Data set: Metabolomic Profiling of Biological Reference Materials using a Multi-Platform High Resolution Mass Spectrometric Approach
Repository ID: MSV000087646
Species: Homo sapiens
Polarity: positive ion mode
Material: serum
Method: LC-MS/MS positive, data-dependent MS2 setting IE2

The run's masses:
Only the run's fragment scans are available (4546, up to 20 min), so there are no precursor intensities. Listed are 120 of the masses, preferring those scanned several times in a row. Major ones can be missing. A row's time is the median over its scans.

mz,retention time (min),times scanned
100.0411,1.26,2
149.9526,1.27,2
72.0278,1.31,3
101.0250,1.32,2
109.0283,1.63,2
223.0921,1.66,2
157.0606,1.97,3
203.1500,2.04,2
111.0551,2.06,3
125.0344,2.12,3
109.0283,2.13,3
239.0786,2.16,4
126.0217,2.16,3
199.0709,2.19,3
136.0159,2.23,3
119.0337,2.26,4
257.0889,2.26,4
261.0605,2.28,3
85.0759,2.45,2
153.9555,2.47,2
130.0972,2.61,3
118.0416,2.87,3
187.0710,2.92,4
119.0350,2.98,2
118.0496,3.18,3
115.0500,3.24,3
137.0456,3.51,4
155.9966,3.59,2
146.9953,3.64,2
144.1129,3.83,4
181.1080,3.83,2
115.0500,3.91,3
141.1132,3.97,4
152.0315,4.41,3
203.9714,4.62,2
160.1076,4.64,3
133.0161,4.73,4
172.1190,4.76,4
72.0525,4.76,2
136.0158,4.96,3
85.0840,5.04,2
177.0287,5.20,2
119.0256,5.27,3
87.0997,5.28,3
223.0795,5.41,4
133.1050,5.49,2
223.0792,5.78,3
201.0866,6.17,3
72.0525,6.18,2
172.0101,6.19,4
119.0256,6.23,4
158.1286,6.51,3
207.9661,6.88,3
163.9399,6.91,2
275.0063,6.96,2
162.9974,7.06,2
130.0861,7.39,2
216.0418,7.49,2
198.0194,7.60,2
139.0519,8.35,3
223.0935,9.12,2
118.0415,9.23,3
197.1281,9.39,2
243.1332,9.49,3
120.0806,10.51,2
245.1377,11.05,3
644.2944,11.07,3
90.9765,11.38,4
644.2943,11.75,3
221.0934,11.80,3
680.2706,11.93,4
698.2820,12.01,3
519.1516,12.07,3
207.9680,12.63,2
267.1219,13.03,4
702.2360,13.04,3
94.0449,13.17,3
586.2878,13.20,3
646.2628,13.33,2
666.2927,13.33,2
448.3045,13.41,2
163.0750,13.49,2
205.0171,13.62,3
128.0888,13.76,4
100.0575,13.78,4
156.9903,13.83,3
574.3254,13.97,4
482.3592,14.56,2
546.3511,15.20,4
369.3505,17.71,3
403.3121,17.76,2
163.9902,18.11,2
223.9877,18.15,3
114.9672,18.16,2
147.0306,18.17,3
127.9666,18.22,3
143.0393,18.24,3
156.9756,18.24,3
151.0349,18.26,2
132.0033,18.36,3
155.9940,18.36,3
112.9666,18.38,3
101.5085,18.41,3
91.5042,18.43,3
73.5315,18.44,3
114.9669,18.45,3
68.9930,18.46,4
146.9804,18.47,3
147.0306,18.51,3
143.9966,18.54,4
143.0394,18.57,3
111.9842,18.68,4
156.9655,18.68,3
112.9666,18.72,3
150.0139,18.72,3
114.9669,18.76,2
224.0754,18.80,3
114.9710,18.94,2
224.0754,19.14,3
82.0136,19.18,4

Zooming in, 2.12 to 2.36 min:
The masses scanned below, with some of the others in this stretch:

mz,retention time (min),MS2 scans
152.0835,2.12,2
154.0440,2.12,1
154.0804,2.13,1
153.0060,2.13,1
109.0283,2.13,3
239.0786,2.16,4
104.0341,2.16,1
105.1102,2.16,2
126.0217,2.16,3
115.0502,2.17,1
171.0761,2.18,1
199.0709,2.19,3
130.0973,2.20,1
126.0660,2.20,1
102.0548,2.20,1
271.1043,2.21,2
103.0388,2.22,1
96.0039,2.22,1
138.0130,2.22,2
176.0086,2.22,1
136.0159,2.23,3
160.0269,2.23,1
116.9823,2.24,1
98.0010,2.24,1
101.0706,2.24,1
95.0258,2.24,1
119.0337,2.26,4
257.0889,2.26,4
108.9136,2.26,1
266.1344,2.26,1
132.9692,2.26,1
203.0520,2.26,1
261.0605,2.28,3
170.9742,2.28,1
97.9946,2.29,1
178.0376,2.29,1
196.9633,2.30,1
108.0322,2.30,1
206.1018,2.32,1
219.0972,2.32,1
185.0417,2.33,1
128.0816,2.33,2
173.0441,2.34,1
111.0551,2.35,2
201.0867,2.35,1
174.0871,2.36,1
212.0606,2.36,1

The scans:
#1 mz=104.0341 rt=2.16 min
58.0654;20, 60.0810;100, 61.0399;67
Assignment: Composition C3H6NO3+; not identified further. A better scan would help confirm this.

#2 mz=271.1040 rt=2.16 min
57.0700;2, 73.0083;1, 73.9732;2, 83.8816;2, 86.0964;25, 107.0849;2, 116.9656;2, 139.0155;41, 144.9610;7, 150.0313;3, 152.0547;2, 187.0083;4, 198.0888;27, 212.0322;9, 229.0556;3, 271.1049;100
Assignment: By mass alone: 86.0964 C5H12N+. Often a marker: 86.0964 (leucine or isoleucine immonium); isomers are possible. Tentative formulas, best first: C8H20N2O6P+, score 0.19.

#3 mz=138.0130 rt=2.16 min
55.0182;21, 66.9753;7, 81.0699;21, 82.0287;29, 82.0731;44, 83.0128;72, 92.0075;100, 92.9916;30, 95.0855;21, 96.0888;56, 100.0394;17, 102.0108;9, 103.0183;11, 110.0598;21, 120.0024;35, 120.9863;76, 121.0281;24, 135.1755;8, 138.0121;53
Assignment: Precursor loses NH3 to 120.9863, H2O to 120.0024, CH3NO to 92.9916, CH2O2 to 92.0075.

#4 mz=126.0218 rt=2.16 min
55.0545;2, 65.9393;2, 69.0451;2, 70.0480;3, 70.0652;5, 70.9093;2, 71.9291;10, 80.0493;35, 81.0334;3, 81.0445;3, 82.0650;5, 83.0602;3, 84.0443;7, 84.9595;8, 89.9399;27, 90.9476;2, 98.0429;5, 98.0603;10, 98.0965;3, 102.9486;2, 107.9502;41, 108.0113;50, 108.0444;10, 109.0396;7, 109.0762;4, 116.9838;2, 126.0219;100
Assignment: Likely Taurine, NCCS(=O)(=O)O (C2H7NO3S, [M+H]+).

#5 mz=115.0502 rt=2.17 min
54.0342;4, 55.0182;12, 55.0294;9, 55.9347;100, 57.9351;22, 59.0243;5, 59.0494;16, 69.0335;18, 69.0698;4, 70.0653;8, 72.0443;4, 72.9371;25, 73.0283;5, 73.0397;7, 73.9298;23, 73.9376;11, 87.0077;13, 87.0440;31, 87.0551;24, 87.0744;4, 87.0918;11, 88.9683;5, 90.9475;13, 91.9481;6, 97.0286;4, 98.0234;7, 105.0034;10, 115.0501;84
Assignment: Ion C4H7N2O2+, likely [M+H]+ of C4H6N2O2; structure open.

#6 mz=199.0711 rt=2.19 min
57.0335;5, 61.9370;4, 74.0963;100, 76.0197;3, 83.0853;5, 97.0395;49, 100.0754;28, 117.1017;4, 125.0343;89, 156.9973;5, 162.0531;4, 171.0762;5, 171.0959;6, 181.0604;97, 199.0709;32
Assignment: Ion C8H11N2O4+, likely [M+H]+ of C8H10N2O4; structure open. Likely class: Diazines.
Possible structures for C8H10N2O4 [M+H]+ (probability): O=C(OCC(O)CO)c1cnccn1 (in silico) (11%); not listed (89%)
Peak assignments: 57.0335 C3H5O+ loss of C5H6N2O3; 83.0853 C6H11+ loss of C2N2O4; 97.0395 C4H5N2O+ loss of C4H6O3; 100.0754 C5H10NO+ loss of C3HNO3; 125.0343 C5H5N2O2+ loss of C3H6O2; 171.0762 C7H11N2O3+ loss of CO; 181.0604 C8H9N2O3+ loss of H2O; 199.0709 C8H11N2O4+ precursor

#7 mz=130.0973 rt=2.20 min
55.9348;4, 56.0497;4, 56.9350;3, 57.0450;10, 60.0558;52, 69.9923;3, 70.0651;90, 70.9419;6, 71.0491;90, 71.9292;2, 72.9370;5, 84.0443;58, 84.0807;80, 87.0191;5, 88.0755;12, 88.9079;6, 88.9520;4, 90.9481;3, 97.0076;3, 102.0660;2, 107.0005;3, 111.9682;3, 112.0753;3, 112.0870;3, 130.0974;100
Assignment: Composition C5H12N3O+; not identified further.
Possible structures for C5H11N3O [M+H]+ (probability): 4-guanidinobutanal, N=C(N)NCCCC=O (24%); 2-hydroxypyrrolidine-1-carboximidamide, N=C(N)N1CCCC1O (4%); not listed (72%)
Peak assignments: 56.0497 C3H6N+ loss of C2H6N2O; 57.0450 C2H5N2+ loss of C3H7NO; 70.0651 C4H8N+ loss of CH4N2O; 71.0491 C4H7O+ loss of CH5N3; 84.0443 C4H6NO+ loss of CH6N2; 88.0755 C4H10NO+ loss of CH2N2; 130.0974 C5H12N3O+ precursor

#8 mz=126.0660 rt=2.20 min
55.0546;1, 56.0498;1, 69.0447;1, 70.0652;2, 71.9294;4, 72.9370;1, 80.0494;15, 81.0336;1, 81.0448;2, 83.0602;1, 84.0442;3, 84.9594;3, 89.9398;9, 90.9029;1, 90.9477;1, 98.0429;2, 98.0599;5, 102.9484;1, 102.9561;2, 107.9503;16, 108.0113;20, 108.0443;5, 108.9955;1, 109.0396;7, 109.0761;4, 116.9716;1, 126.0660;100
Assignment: Ion C5H8N3O+, likely [M+H]+ of C5H7N3O; structure open.

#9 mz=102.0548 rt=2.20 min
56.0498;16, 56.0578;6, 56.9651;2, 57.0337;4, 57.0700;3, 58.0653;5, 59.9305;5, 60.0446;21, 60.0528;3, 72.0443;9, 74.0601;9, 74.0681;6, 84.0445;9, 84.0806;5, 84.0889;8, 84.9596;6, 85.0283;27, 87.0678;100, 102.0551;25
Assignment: Ion C4H8NO2+, likely [M+H]+ of C4H7NO2; structure open.

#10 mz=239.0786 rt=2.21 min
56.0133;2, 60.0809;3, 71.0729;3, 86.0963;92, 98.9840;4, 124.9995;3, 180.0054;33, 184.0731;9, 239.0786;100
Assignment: Precursor loses C3H9N to 180.0054. By mass alone: 86.0963 C5H12N+. Tentative formulas, best first: C12H12N2NaO2+, score 0.10.

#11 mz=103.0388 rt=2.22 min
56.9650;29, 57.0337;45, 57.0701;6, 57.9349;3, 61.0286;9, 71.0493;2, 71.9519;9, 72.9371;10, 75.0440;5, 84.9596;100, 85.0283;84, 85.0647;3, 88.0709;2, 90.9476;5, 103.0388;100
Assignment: Ion C4H7O3+, likely [M+H]+ of C4H6O3; structure open.

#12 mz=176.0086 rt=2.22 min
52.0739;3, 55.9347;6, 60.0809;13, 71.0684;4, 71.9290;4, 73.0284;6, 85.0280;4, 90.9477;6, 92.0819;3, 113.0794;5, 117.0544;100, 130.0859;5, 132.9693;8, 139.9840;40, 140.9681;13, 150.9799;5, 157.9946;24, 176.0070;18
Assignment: Unknown.

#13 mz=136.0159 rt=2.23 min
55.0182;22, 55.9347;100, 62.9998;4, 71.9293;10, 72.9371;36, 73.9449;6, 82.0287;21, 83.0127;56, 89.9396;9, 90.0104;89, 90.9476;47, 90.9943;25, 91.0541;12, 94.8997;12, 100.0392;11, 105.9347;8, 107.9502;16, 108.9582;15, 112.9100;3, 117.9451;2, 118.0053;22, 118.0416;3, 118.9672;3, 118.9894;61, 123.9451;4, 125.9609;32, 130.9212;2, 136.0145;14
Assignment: Likely inorganic or metal-containing ion. A better scan would help confirm this.

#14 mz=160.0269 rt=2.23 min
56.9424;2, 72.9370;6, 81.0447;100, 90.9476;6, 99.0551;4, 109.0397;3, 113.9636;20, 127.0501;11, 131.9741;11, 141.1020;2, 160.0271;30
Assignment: Composition C6H7KN3+; not identified further. Another ion of the same compound would help confirm this.
Peak assignments: 81.0447 C4H5N2+ loss of C2H2KN; 160.0271 C6H7KN3+ precursor

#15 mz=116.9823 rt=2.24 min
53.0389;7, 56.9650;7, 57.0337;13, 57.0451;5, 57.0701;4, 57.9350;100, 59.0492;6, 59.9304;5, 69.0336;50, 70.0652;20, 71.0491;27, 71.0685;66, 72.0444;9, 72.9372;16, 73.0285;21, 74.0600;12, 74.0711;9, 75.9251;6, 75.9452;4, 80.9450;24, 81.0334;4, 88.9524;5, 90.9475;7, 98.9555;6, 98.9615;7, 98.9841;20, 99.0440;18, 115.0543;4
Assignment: Tentative composition CH3ClN2NaO+. Another ion of the same compound would help confirm this. Much of the strong signal is not assigned to this ion.

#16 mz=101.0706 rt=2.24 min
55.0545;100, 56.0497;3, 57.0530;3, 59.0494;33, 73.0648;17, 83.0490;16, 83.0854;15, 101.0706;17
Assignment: Ion C4H9N2O+, likely [M+H]+ of C4H8N2O; structure open.

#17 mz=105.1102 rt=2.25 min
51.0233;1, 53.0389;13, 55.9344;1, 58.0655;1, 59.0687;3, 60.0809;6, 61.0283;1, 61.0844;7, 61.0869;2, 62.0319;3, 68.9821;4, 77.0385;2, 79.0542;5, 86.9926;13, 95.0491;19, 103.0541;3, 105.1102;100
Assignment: Tentative composition C5H14NO+. What was isolated is the M+1 isotope of that ion.

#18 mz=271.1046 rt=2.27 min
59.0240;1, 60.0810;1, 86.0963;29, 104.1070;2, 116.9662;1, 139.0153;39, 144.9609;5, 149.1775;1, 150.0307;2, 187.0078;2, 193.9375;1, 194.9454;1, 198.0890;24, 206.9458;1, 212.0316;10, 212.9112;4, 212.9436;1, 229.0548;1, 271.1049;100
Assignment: Tentative composition C13H16N2NaO3+. Another ion of the same compound would help confirm this.
Peak assignments: 86.0963 C5H12N+ loss of C8H4NNaO3; 150.0307 C9H5NNa+ loss of C4H11NO3; 198.0890 C11H13NNaO+ loss of C2H3NO2; 212.0316 C10H7NNaO3+ loss of C3H9N; 271.1049 C13H16N2NaO3+ precursor

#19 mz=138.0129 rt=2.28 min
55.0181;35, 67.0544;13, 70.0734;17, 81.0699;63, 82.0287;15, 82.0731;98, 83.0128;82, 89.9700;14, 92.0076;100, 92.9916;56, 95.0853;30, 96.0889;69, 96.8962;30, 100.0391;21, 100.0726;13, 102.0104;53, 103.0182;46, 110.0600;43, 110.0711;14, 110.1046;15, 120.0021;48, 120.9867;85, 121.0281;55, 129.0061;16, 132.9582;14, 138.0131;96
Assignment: Precursor loses NH3 to 120.9867, H2O to 120.0021, CH3NO to 92.9916, CH2O2 to 92.0076.

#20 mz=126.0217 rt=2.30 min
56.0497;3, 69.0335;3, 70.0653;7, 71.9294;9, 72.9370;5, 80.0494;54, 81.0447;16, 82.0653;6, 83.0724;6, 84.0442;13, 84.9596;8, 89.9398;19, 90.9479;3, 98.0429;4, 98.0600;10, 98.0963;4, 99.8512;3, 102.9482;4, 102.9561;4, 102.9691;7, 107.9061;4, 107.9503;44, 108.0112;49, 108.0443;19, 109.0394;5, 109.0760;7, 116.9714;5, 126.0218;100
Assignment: Composition C2H8NO3S+; not identified further.

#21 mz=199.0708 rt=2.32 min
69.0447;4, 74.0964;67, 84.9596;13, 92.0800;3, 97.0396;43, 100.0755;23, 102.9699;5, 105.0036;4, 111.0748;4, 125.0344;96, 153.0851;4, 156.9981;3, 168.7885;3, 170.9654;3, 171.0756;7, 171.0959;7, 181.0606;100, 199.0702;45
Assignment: Ion C8H11N2O4+, likely [M+H]+ of C8H10N2O4; structure open. Likely class: Diazines.
Possible structures for C8H10N2O4 [M+H]+ (probability): O=C(OCC(O)CO)c1cnccn1 (in silico) (11%); not listed (89%)
Peak assignments: 97.0396 C4H5N2O+ loss of C4H6O3; 100.0755 C5H10NO+ loss of C3HNO3; 125.0344 C5H5N2O2+ loss of C3H6O2; 171.0756 C7H11N2O3+ loss of CO; 181.0606 C8H9N2O3+ loss of H2O; 199.0702 C8H11N2O4+ precursor

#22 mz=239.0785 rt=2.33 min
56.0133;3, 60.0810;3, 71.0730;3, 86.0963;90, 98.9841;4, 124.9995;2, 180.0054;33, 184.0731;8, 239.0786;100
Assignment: Precursor loses C3H9N to 180.0054. By mass alone: 86.0963 C5H12N+. Tentative formulas, best first: C7H16N2O5P+, score 0.12.

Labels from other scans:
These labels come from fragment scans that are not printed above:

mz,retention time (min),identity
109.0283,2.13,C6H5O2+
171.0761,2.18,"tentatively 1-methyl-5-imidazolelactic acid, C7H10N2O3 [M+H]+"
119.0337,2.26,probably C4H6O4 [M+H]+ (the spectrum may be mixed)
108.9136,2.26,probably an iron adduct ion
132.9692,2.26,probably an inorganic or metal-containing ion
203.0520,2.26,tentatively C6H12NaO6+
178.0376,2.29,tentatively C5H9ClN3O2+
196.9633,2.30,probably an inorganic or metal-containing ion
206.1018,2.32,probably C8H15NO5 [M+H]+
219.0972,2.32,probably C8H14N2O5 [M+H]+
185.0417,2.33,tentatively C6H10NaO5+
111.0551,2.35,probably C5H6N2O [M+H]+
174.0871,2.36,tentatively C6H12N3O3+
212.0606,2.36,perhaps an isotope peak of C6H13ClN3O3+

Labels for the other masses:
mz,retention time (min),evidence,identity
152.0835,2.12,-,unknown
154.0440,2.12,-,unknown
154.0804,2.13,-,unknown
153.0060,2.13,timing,probably [M+K]+ of the molecule that gives 115.0502 (C4H6N2O2)
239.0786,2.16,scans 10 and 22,unknown
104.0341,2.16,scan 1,probably C3H6NO3+
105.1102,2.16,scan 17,perhaps an isotope peak of C5H14NO+
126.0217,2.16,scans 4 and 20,"likely Taurine, C2H7NO3S [M+H]+"
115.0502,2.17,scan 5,probably C4H6N2O2 [M+H]+
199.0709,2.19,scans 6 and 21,probably C8H10N2O4 [M+H]+
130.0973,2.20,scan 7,C5H12N3O+
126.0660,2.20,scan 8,probably C5H7N3O [M+H]+
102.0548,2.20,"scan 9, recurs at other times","probably C4H7NO2 [M+H]+ (perhaps background, or a peak's tail)"
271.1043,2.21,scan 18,tentatively C13H16N2NaO3+
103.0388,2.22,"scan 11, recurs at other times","probably C4H6O3 [M+H]+ (perhaps background, or a peak's tail)"
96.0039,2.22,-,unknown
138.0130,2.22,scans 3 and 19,unknown
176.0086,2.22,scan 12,unknown
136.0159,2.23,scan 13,probably an inorganic or metal-containing ion
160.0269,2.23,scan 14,probably C6H7KN3+
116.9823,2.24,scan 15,tentatively CH3ClN2NaO+ (the spectrum may be mixed)
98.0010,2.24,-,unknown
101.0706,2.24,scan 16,probably C4H8N2O [M+H]+
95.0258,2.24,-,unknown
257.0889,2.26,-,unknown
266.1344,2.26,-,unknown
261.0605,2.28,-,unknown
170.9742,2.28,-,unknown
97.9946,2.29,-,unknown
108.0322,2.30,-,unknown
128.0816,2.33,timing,probably [M+NH4]+ of the molecule that gives 111.0551 (C5H6N2O)
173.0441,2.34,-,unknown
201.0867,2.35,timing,probably [M+H-H2O]+ of the molecule that gives 219.0972 (C8H14N2O5)

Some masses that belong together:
- At 2.17 min, 2 masses probably come from one molecule, C4H6N2O2: 115.0502 [M+H]+ and 153.0060 [M+K]+.
- At 2.32 min, 2 masses probably come from one molecule, C8H14N2O5: 219.0972 [M+H]+ and 201.0867 [M+H-H2O]+.
- At 2.35 min, 2 masses probably come from one molecule, C5H6N2O: 111.0551 [M+H]+ and 128.0816 [M+NH4]+.